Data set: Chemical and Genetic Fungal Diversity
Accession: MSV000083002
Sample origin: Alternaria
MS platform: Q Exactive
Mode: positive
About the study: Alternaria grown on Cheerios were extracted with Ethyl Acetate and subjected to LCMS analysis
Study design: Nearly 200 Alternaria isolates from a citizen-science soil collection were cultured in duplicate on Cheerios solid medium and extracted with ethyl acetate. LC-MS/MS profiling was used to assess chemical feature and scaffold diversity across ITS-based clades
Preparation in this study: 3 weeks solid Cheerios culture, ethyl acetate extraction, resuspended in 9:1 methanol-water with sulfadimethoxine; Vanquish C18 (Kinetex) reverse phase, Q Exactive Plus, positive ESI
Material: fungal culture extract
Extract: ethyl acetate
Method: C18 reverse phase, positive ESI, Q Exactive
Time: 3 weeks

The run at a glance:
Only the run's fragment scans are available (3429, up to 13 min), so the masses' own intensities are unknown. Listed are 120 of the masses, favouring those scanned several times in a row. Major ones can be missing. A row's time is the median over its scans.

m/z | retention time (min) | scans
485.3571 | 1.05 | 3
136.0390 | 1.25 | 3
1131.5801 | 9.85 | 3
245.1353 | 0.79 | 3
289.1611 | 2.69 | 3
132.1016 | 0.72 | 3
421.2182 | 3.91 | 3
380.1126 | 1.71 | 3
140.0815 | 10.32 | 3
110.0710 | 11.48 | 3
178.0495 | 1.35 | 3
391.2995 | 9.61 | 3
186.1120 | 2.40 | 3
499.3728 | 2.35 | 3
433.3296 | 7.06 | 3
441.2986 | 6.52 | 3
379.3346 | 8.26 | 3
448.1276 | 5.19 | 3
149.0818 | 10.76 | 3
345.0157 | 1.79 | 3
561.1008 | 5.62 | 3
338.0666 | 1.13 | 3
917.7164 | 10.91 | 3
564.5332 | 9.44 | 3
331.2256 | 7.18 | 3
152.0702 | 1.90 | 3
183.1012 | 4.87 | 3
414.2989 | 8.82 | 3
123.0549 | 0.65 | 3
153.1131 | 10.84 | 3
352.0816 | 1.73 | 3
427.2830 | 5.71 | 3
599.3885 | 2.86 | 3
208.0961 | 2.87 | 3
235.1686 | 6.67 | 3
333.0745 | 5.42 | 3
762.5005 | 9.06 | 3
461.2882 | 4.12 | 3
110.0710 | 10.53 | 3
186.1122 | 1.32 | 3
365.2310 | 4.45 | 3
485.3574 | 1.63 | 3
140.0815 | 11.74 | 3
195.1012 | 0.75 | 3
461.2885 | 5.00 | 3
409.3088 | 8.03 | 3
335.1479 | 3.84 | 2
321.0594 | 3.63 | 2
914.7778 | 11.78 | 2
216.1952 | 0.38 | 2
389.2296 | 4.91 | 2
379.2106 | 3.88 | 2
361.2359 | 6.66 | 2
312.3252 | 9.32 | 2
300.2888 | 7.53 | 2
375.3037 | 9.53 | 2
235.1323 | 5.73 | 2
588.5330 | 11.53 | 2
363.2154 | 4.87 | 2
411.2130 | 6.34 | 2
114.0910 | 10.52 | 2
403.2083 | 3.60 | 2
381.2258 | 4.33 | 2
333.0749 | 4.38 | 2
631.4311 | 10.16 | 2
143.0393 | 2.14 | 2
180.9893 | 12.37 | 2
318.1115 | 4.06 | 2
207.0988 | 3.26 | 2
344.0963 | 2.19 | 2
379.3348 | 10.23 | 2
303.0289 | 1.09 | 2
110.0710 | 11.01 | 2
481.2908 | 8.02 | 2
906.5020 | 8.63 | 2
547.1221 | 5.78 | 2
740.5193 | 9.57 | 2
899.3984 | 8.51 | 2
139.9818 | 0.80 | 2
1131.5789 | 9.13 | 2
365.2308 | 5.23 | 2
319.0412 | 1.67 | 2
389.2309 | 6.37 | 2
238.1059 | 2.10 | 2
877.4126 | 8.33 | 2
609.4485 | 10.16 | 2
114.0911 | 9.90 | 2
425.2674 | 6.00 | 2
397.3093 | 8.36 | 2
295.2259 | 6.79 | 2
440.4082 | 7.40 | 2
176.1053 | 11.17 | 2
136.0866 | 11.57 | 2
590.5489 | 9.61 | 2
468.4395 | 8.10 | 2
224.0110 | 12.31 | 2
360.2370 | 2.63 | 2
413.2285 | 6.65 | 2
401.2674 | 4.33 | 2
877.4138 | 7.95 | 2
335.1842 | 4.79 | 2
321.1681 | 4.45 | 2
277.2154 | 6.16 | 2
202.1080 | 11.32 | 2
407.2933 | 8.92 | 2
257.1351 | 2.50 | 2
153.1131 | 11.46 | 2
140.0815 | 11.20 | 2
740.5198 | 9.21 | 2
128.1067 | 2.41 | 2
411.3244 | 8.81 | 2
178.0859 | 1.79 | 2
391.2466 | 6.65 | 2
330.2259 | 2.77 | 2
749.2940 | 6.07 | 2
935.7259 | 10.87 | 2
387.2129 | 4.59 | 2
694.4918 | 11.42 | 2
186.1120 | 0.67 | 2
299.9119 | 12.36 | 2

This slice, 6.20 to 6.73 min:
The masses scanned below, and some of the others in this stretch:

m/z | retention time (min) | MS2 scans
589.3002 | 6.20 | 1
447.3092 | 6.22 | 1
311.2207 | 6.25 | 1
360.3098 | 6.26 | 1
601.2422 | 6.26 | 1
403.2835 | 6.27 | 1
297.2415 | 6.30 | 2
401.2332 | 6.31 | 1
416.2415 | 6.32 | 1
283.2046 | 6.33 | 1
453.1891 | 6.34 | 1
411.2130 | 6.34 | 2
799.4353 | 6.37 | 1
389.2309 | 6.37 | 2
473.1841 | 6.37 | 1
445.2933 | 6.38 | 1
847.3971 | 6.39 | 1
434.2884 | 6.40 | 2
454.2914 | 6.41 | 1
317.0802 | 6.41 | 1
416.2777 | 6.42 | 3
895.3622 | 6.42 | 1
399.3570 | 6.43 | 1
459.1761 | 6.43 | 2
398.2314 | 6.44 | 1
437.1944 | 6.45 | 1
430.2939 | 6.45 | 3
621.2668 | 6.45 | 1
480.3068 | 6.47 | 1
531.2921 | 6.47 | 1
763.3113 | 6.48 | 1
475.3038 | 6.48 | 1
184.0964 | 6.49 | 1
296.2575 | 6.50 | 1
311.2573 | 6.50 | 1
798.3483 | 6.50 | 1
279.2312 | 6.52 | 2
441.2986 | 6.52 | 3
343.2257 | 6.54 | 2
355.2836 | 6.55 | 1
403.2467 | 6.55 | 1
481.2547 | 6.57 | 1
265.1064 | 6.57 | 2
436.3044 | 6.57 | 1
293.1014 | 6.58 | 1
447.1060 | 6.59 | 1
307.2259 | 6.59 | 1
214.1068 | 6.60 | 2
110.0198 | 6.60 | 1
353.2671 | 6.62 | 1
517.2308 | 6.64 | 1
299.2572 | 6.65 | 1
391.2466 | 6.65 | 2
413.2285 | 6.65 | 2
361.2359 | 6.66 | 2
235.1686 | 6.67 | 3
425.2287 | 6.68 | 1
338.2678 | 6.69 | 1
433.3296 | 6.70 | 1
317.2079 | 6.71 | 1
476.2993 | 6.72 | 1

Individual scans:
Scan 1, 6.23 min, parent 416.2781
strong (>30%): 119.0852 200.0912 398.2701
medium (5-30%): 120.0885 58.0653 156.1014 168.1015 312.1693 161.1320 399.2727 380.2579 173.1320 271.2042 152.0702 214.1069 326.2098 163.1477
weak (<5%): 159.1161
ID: Likely formula C25H37NO4 ([M+H]+, ion C25H38NO4+).
Ranked candidates for C25H37NO4 [M+H]+:
- 0.22 CC1CC(C)C2C(C=CC(C3(C)OC3C)C2C(=O)C2=C(O)C(C(C)C)N(C)C2=O)C1
- 0.78 something else
Peak assignments:
- m/z 58.0653 C3H8N+
- m/z 119.0852 C9H11+
- m/z 152.0702 C8H10NO2+
- m/z 156.1014 C8H14NO2+
- m/z 159.1161 C12H15+
- m/z 161.1320 C12H17+
- m/z 163.1477 C12H19+
- m/z 168.1015 C9H14NO2+
- m/z 173.1320 C13H17+
- m/z 200.0912 C9H14NO4+
- m/z 214.1069 C10H16NO4+
- m/z 271.2042 C19H27O+
- m/z 326.2098 C21H28NO2+ loss of C4H10O2
- m/z 380.2579 C25H34NO2+ loss of 2 H2O

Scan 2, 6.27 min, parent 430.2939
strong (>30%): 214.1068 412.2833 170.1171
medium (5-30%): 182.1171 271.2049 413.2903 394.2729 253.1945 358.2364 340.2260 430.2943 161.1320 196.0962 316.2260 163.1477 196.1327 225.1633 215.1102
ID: C26H39NO4, [M+H]+, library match (level 2). SMILES CCC(C)c1c(O)c(C(=O)C2C3C(C)CC(C)CC3C=CC2C2(C)OC2C)c(O)n1C No standard was run, so an isomer is possible.
Peak assignments:
- m/z 161.1320 C12H17+
- m/z 163.1477 C12H19+
- m/z 170.1171 C9H16NO2+ (*c1c(O)c(C(C)CC)n(C)c1O)
- m/z 182.1171 C10H16NO2+
- m/z 196.0962 C10H14NO3+ (*C(=O)c1c(O)c(C(C)CC)n(C)c1O)
- m/z 196.1327 C11H18NO2+
- m/z 214.1068 C10H16NO4+
- m/z 225.1633 C17H21+
- m/z 316.2260 C20H30NO2+
- m/z 340.2260 C22H30NO2+ loss of C4H10O2
- m/z 358.2364 C22H32NO3+ (*C1C=CC2CC(C)CC(C)C2C1C(=O)c1c(O)c(C(C)CC)n(C)c1O)
- m/z 394.2729 C26H36NO2+ loss of 2 H2O
- m/z 412.2833 C26H38NO3+ loss of H2O
- m/z 430.2943 C26H40NO4+ precursor

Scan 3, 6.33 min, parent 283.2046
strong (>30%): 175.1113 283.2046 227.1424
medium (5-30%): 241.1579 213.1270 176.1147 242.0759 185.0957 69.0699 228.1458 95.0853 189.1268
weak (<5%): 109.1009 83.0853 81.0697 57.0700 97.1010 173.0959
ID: Composition C20H27O+; not identified further.
Peak assignments:
- m/z 69.0699 C5H9+
- m/z 81.0697 C6H9+
- m/z 83.0853 C6H11+
- m/z 95.0853 C7H11+
- m/z 109.1009 C8H13+
- m/z 175.1113 C12H15O+
- m/z 185.0957 C13H13O+ loss of C7H14
- m/z 189.1268 C13H17O+ loss of C7H10
- m/z 213.1270 C15H17O+ loss of C5H10
- m/z 227.1424 C16H19O+ loss of C4H8
- m/z 241.1579 C17H21O+ loss of C3H6
- m/z 283.2046 C20H27O+ precursor

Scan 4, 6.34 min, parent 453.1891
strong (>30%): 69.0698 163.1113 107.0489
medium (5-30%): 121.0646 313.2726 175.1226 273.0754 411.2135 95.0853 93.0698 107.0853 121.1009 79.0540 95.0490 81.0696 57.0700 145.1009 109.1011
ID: Likely formula C26H28O7 ([M+H]+, ion C26H29O7+).
Ranked candidates for C26H28O7 [M+H]+:
- 0.44 Bulgarialactone b, CCC(C)C=CC=CC=CC(=O)C=C(O)C1=C2C=C3CC(CO)OC=C3C(=O)C2(C)OC1=O
- 0.56 something else
Peak assignments:
- m/z 57.0700 C4H9+
- m/z 69.0698 C5H9+
- m/z 79.0540 C6H7+
- m/z 81.0696 C6H9+
- m/z 93.0698 C7H9+
- m/z 95.0490 C6H7O+
- m/z 95.0853 C7H11+
- m/z 107.0489 C7H7O+
- m/z 107.0853 C8H11+
- m/z 109.1011 C8H13+
- m/z 121.0646 C8H9O+
- m/z 121.1009 C9H13+
- m/z 145.1009 C11H13+
- m/z 163.1113 C11H15O+
- m/z 273.0754 C15H13O5+

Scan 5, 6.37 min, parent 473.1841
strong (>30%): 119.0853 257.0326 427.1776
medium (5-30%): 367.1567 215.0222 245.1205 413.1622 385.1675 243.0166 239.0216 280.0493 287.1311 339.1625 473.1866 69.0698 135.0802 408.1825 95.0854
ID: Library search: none. No confident formula. Mass differences fit C2H4O2 to 413.1622. Fragments with one fitting formula: 135.0802 C9H11O+, 119.0853 C9H11+, 95.0854 C7H11+, 69.0698 C5H9+.

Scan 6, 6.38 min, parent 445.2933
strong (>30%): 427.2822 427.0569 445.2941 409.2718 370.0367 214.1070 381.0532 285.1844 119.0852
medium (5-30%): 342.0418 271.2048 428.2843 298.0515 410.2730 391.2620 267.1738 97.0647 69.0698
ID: Composition C27H41O5+; not identified further.
Peak assignments:
- m/z 69.0698 C5H9+
- m/z 97.0647 C6H9O+
- m/z 119.0852 C9H11+
- m/z 267.1738 C19H23O+
- m/z 271.2048 C19H27O+
- m/z 285.1844 C19H25O2+
- m/z 391.2620 C27H35O2+ loss of 3 H2O
- m/z 409.2718 C27H37O3+ loss of 2 H2O
- m/z 427.2822 C27H39O4+ loss of H2O
- m/z 445.2941 C27H41O5+ precursor

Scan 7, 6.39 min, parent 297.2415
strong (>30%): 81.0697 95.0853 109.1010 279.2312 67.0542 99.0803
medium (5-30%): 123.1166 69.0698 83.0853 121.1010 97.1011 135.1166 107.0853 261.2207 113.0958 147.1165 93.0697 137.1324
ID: Composition C18H33O3+; not identified further.
Peak assignments:
- m/z 67.0542 C5H7+
- m/z 69.0698 C5H9+
- m/z 81.0697 C6H9+
- m/z 83.0853 C6H11+
- m/z 93.0697 C7H9+
- m/z 95.0853 C7H11+
- m/z 97.1011 C7H13+
- m/z 99.0803 C6H11O+
- m/z 107.0853 C8H11+
- m/z 109.1010 C8H13+
- m/z 113.0958 C7H13O+
- m/z 121.1010 C9H13+
- m/z 123.1166 C9H15+
- m/z 135.1166 C10H15+
- m/z 137.1324 C10H17+
- m/z 147.1165 C11H15+
- m/z 261.2207 C18H29O+ loss of 2 H2O
- m/z 279.2312 C18H31O2+ loss of H2O

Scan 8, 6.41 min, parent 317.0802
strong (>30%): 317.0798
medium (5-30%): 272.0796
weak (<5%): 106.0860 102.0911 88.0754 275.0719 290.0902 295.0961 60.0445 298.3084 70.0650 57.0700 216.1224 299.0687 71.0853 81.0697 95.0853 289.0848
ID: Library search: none. No confident formula. Mass differences fit H2O to 299.0687, CO to 289.0848. Fragments with one fitting formula: 106.0860 C4H12NO2+, 102.0911 C5H12NO+, 95.0853 C7H11+, 88.0754 C4H10NO+, 81.0697 C6H9+, 71.0853 C5H11+, 70.0650 C4H8N+, 60.0445 C2H6NO+, 57.0700 C4H9+. Possible markers: 70.0650 (proline immonium).

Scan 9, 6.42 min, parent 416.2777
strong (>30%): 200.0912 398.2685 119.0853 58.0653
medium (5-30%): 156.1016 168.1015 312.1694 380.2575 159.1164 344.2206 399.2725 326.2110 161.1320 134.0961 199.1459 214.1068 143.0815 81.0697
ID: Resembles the [M+H]+ spectrum of a known compound (CCC(C)c1c(O)c(C(=O)C2C3C(C)CC(C)CC3C=CC2C2(C)OC2C)c(O)n1C, m/z 430.2952); the precursor differs by -CH2. Ion C25H38NO4+, neutral C25H37NO4. The formula is firmer than the structure.
Peak assignments:
- m/z 81.0697 C6H9+
- m/z 119.0853 C9H11+
- m/z 156.1016 C8H14NO2+
- m/z 159.1164 C12H15+
- m/z 161.1320 C12H17+
- m/z 168.1015 C9H14NO2+
- m/z 200.0912 C9H14NO4+
- m/z 214.1068 C10H16NO4+
- m/z 326.2110 C21H28NO2+ loss of C4H10O2
- m/z 344.2206 C21H30NO3+ loss of C4H8O
- m/z 380.2575 C25H34NO2+ loss of 2 H2O
- m/z 398.2685 C25H36NO3+ loss of H2O

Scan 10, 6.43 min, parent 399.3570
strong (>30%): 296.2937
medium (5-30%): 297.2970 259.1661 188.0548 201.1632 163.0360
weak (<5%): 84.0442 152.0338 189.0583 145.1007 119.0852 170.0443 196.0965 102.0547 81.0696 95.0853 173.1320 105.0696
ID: Likely formula C23H46N2O3 ([M+H]+, ion C23H47N2O3+). Likely class: Carboxylic acids and derivatives.
Ranked candidates for C23H46N2O3 [M+H]+:
- 0.49 pendecamaine, CCCCCCCCCCCCCCCC(=O)NCCC[N+](C)(C)CC(=O)[O-]
- 0.51 something else
Peak assignments:
- m/z 201.1632 C15H21+
- m/z 296.2937 C19H38NO+

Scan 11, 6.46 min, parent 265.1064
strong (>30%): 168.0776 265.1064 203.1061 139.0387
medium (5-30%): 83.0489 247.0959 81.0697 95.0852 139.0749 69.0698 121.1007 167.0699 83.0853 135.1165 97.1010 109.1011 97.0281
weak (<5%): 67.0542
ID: Composition C14H17O5+; not identified further.
Peak assignments:
- m/z 67.0542 C5H7+
- m/z 69.0698 C5H9+
- m/z 81.0697 C6H9+
- m/z 83.0489 C5H7O+
- m/z 83.0853 C6H11+
- m/z 95.0852 C7H11+
- m/z 97.0281 C5H5O2+
- m/z 97.1010 C7H13+
- m/z 109.1011 C8H13+
- m/z 121.1007 C9H13+
- m/z 135.1165 C10H15+
- m/z 139.0387 C7H7O3+
- m/z 139.0749 C8H11O2+
- m/z 167.0699 C9H11O3+ loss of C5H6O2
- m/z 168.0776 C9H12O3+•
- m/z 203.1061 C13H15O2+ loss of CH2O3
- m/z 247.0959 C14H15O4+ loss of H2O
- m/z 265.1064 C14H17O5+ precursor

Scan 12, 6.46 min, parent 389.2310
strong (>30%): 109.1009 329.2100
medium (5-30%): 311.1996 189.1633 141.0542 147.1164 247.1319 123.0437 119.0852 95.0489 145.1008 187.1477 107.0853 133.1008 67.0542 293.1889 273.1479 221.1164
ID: Composition C23H33O5+; not identified further. Likely class: Prenol lipids.
Peak assignments:
- m/z 67.0542 C5H7+
- m/z 95.0489 C6H7O+
- m/z 107.0853 C8H11+
- m/z 109.1009 C8H13+
- m/z 119.0852 C9H11+
- m/z 123.0437 C7H7O2+
- m/z 133.1008 C10H13+
- m/z 141.0542 C7H9O3+
- m/z 145.1008 C11H13+
- m/z 147.1164 C11H15+
- m/z 187.1477 C14H19+
- m/z 189.1633 C14H21+
- m/z 221.1164 C13H17O3+
- m/z 247.1319 C15H19O3+
- m/z 273.1479 C17H21O3+
- m/z 293.1889 C21H25O+
- m/z 311.1996 C21H27O2+ loss of C2H6O3
- m/z 329.2100 C21H29O3+ loss of C2H4O2

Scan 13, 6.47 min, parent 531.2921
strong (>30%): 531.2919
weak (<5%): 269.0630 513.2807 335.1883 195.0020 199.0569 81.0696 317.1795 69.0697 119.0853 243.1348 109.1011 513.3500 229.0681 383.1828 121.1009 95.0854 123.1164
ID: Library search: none. No confident formula. Mass differences fit H2O to 513.2807. Fragments with one fitting formula: 123.1164 C9H15+, 121.1009 C9H13+, 119.0853 C9H11+, 109.1011 C8H13+, 95.0854 C7H11+, 81.0696 C6H9+, 69.0697 C5H9+.

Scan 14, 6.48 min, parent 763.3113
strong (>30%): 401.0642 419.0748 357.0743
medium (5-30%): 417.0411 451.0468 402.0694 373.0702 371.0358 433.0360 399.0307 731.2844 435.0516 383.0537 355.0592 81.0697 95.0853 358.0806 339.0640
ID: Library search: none. No confident formula. Mass differences fit CH4O to 731.2844. Fragments with one fitting formula: 95.0853 C7H11+, 81.0697 C6H9+.

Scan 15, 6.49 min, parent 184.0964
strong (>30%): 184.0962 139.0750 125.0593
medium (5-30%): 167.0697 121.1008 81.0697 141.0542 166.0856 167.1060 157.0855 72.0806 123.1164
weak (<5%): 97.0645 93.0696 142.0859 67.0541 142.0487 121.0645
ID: Likely formula C9H13NO3 ([M+H]+, ion C9H14NO3+).
Ranked candidates for C9H13NO3 [M+H]+:
- 0.20 3-Aipta, CC(=O)C1=C(O)C(C(C)C)NC1=O
- 0.80 something else
Peak assignments:
- m/z 67.0541 C5H7+
- m/z 72.0806 C4H10N+
- m/z 81.0697 C6H9+
- m/z 93.0696 C7H9+ loss of C2H5NO3
- m/z 97.0645 C6H9O+ loss of C3H5NO2
- m/z 121.0645 C8H9O+ loss of CH5NO2
- m/z 125.0593 C7H9O2+ loss of C2H5NO
- m/z 139.0750 C8H11O2+ loss of CH3NO
- m/z 141.0542 C7H9O3+ loss of C2H5N
- m/z 142.0487 C6H8NO3+ loss of C3H6
- m/z 142.0859 C7H12NO2+ loss of C2H2O
- m/z 157.0855 C8H13O3+ loss of HCN
- m/z 166.0856 C9H12NO2+ loss of H2O
- m/z 167.0697 C9H11O3+ loss of NH3
- m/z 184.0962 C9H14NO3+ precursor

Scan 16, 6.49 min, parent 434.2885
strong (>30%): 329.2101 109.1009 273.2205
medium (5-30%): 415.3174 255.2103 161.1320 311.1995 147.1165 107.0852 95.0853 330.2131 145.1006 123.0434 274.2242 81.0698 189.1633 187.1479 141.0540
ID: Likely formula C25H36O5 ([M+NH4]+, ion C25H40NO5+). Likely class: Prenol lipids.
Peak assignments:
- m/z 81.0698 C6H9+
- m/z 95.0853 C7H11+
- m/z 107.0852 C8H11+
- m/z 109.1009 C8H13+
- m/z 123.0434 C7H7O2+
- m/z 141.0540 C7H9O3+
- m/z 145.1006 C11H13+
- m/z 147.1165 C11H15+
- m/z 161.1320 C12H17+
- m/z 187.1479 C14H19+
- m/z 189.1633 C14H21+
- m/z 255.2103 C19H27+
- m/z 273.2205 C19H29O+
- m/z 329.2101 C21H29O3+

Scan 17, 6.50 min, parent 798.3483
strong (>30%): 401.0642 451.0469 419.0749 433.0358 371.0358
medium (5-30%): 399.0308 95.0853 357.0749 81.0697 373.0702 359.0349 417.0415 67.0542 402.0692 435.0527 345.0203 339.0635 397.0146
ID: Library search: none. No confident formula. Fragments with one fitting formula: 95.0853 C7H11+, 81.0697 C6H9+, 67.0542 C5H7+.

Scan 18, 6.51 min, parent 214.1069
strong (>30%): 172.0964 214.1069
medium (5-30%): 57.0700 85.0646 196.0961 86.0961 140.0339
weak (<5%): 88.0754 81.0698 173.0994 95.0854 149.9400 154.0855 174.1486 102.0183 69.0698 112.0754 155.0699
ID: Composition C10H16NO4+; not identified further.
Peak assignments:
- m/z 57.0700 C4H9+
- m/z 85.0646 C5H9O+
- m/z 86.0961 C5H12N+
- m/z 88.0754 C4H10NO+
- m/z 140.0339 C6H6NO3+ loss of C4H10O
- m/z 172.0964 C8H14NO3+ loss of C2H2O
- m/z 196.0961 C10H14NO3+ loss of H2O
- m/z 214.1069 C10H16NO4+ precursor

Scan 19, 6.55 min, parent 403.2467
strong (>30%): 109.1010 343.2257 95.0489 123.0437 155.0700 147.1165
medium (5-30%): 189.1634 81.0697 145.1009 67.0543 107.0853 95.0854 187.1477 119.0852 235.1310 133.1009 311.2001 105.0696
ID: Likely formula C24H34O5 ([M+H]+, ion C24H35O5+). Likely class: Prenol lipids.
Peak assignments:
- m/z 67.0543 C5H7+
- m/z 81.0697 C6H9+
- m/z 95.0489 C6H7O+
- m/z 95.0854 C7H11+
- m/z 105.0696 C8H9+
- m/z 107.0853 C8H11+
- m/z 109.1010 C8H13+
- m/z 119.0852 C9H11+
- m/z 123.0437 C7H7O2+
- m/z 133.1009 C10H13+
- m/z 145.1009 C11H13+
- m/z 147.1165 C11H15+
- m/z 155.0700 C8H11O3+
- m/z 187.1477 C14H19+
- m/z 189.1634 C14H21+
- m/z 311.2001 C21H27O2+ loss of C3H8O3
- m/z 343.2257 C22H31O3+ loss of C2H4O2

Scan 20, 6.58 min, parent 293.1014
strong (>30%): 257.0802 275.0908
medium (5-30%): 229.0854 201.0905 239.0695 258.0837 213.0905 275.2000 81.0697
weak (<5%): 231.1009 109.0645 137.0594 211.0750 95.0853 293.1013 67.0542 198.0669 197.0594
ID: [M+H]+ of C15H16O6. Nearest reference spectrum Altenuene, C1(=O)OC2(C)CC(O)C(O)C=C2c2cc(OC)cc(O)c21; the fit is partial, so an isomer is as likely. Belongs to Organoheterocyclic compounds > Benzopyrans.
Peak assignments:
- m/z 197.0594 C13H9O2+
- m/z 201.0905 C13H13O2+ loss of C2H4O4
- m/z 211.0750 C14H11O2+
- m/z 213.0905 C14H13O2+ loss of CH4O4
- m/z 229.0854 C14H13O3+ loss of CH2O2 + H2O
- m/z 231.1009 C14H15O3+ loss of CH2O3
- m/z 239.0695 C15H11O3+ loss of 3 H2O
- m/z 257.0802 C15H13O4+ loss of 2 H2O
- m/z 275.0908 C15H15O5+ loss of H2O
- m/z 293.1013 C15H17O6+ precursor

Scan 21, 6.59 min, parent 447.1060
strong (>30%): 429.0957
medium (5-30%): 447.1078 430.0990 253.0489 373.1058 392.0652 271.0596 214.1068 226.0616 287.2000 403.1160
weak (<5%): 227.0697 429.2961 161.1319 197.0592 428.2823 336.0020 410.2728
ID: Likely formula C25H18O8 ([M+H]+, ion C25H19O8+).
Peak assignments:
- m/z 227.0697 C14H11O3+
- m/z 253.0489 C15H9O4+
- m/z 271.0596 C15H11O5+
- m/z 373.1058 C23H17O5+ loss of C2H2O3
- m/z 403.1160 C24H19O6+ loss of CO2
- m/z 429.0957 C25H17O7+ loss of H2O
- m/z 447.1078 C25H19O8+ precursor

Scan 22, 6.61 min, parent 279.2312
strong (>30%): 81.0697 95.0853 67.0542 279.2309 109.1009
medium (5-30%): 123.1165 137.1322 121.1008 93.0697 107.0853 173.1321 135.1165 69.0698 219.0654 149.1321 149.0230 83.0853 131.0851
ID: Composition C18H31O2+; not identified further. Likely class: Fatty Acyls.
Peak assignments:
- m/z 67.0542 C5H7+
- m/z 69.0698 C5H9+
- m/z 81.0697 C6H9+
- m/z 83.0853 C6H11+
- m/z 93.0697 C7H9+
- m/z 95.0853 C7H11+
- m/z 107.0853 C8H11+
- m/z 109.1009 C8H13+
- m/z 121.1008 C9H13+
- m/z 123.1165 C9H15+
- m/z 131.0851 C10H11+
- m/z 135.1165 C10H15+
- m/z 137.1322 C10H17+
- m/z 149.1321 C11H17+
- m/z 279.2309 C18H31O2+ precursor

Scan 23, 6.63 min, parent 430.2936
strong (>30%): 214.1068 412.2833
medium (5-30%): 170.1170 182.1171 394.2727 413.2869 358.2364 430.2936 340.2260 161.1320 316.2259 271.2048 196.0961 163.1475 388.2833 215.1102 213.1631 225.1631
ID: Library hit: CCC(C)c1c(O)c(C(=O)C2C3C(C)CC(C)CC3C=CC2C2(C)OC2C)c(O)n1C; C26H39NO4; [M+H]+.
Peak assignments:
- m/z 161.1320 C12H17+
- m/z 163.1475 C12H19+
- m/z 170.1170 C9H16NO2+ (*c1c(O)c(C(C)CC)n(C)c1O)
- m/z 182.1171 C10H16NO2+
- m/z 196.0961 C10H14NO3+ (*C(=O)c1c(O)c(C(C)CC)n(C)c1O)
- m/z 213.1631 C16H21+
- m/z 214.1068 C10H16NO4+
- m/z 225.1631 C17H21+
- m/z 316.2259 C20H30NO2+
- m/z 340.2260 C22H30NO2+ loss of C4H10O2
- m/z 358.2364 C22H32NO3+ (*C1C=CC2CC(C)CC(C)C2C1C(=O)c1c(O)c(C(C)CC)n(C)c1O)
- m/z 388.2833 C24H38NO3+ loss of C2H2O
- m/z 394.2727 C26H36NO2+ loss of 2 H2O
- m/z 412.2833 C26H38NO3+ loss of H2O
- m/z 430.2936 C26H40NO4+ precursor

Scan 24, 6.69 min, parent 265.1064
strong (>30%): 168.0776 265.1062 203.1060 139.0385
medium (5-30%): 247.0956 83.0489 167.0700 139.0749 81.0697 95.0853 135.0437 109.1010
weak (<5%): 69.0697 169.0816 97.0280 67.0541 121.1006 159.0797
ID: Composition C14H17O5+; not identified further.
Peak assignments:
- m/z 67.0541 C5H7+
- m/z 69.0697 C5H9+
- m/z 81.0697 C6H9+
- m/z 83.0489 C5H7O+
- m/z 95.0853 C7H11+
- m/z 97.0280 C5H5O2+
- m/z 109.1010 C8H13+
- m/z 135.0437 C8H7O2+
- m/z 139.0385 C7H7O3+
- m/z 139.0749 C8H11O2+
- m/z 167.0700 C9H11O3+ loss of C5H6O2
- m/z 168.0776 C9H12O3+•
- m/z 203.1060 C13H15O2+ loss of CH2O3
- m/z 247.0956 C14H15O4+ loss of H2O
- m/z 265.1062 C14H17O5+ precursor

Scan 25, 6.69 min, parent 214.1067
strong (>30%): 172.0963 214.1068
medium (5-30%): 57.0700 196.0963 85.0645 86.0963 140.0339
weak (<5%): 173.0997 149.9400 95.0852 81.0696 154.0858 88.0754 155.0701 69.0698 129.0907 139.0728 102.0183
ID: Composition C10H16NO4+; not identified further.
Peak assignments:
- m/z 57.0700 C4H9+
- m/z 85.0645 C5H9O+
- m/z 86.0963 C5H12N+
- m/z 140.0339 C6H6NO3+ loss of C4H10O
- m/z 172.0963 C8H14NO3+ loss of C2H2O
- m/z 196.0963 C10H14NO3+ loss of H2O
- m/z 214.1068 C10H16NO4+ precursor

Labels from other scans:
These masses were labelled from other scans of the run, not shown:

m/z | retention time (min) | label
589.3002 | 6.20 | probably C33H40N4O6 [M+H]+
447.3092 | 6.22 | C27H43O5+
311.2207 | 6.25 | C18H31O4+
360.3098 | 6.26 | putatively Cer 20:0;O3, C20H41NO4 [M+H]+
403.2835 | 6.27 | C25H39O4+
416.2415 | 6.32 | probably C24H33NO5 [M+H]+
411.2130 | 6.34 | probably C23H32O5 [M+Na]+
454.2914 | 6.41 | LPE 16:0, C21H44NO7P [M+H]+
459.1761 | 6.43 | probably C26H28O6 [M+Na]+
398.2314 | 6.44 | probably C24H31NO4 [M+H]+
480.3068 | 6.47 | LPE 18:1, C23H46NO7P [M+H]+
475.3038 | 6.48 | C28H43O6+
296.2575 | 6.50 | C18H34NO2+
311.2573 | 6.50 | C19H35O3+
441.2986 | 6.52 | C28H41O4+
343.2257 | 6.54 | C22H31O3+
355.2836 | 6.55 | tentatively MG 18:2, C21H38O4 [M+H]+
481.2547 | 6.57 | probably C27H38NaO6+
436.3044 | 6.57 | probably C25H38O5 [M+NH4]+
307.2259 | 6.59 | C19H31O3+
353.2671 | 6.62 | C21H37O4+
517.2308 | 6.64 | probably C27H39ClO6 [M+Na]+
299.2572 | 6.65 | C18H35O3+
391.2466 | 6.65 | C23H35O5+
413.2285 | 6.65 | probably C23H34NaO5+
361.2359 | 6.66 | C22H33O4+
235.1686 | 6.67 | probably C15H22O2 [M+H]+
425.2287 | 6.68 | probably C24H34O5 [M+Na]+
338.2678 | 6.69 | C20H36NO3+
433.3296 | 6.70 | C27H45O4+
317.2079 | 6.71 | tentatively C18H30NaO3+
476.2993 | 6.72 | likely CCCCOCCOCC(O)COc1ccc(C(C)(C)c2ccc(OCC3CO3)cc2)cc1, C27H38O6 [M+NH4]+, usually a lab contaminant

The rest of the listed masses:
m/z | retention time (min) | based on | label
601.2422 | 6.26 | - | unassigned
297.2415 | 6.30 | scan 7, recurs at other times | C18H33O3+ (perhaps background, or a peak's tail)
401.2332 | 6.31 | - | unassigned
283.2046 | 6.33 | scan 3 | C20H27O+
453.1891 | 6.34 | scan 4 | probably C26H28O7 [M+H]+
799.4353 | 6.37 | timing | probably [2M+Na]+ of the molecule that gives 411.2130 (C23H32O5)
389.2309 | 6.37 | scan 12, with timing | probably [M+H]+ of the molecule that gives 411.2130 (C23H32O5)
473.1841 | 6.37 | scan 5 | unassigned
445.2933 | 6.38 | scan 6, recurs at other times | C27H41O5+ (perhaps background, or a peak's tail)
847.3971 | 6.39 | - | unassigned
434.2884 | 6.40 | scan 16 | probably C25H36O5 [M+NH4]+
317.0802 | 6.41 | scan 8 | unassigned
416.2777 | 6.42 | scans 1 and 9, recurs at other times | probably C25H37NO4 [M+H]+ (perhaps background, or a peak's tail)
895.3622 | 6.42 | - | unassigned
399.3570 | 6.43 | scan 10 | probably C23H46N2O3 [M+H]+
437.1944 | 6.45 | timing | probably [M+H]+ of the molecule that gives 459.1761 (C26H28O6)
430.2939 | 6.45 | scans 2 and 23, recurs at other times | putatively CCC(C)c1c(O)c(C(=O)C2C3C(C)CC(C)CC3C=CC2C2(C)OC2C)c(O)n1C, C26H39NO4 [M+H]+ (perhaps background, or a peak's tail)
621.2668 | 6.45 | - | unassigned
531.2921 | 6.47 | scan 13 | unassigned
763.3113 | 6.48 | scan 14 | unassigned
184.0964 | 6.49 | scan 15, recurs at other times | probably C9H13NO3 [M+H]+ (perhaps background, or a peak's tail)
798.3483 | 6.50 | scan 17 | unassigned
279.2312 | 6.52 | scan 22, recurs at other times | C18H31O2+ (perhaps background, or a peak's tail)
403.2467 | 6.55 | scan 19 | probably C24H34O5 [M+H]+
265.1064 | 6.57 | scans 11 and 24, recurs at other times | C14H17O5+ (perhaps background, or a peak's tail)
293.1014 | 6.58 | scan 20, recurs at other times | tentatively Altenuene or an isomer, C15H16O6 [M+H]+ (perhaps background, or a peak's tail)
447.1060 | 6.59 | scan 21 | probably C25H18O8 [M+H]+
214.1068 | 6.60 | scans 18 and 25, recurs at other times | C10H16NO4+ (perhaps background, or a peak's tail)
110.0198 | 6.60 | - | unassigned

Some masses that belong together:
- At 6.34 min, 3 masses probably come from one molecule, C23H32O5: 411.2130 [M+Na]+, 389.2309 [M+H]+ and 799.4353 [2M+Na]+.
- At 6.43 min, 2 masses probably come from one molecule, C26H28O6: 459.1761 [M+Na]+ and 437.1944 [M+H]+.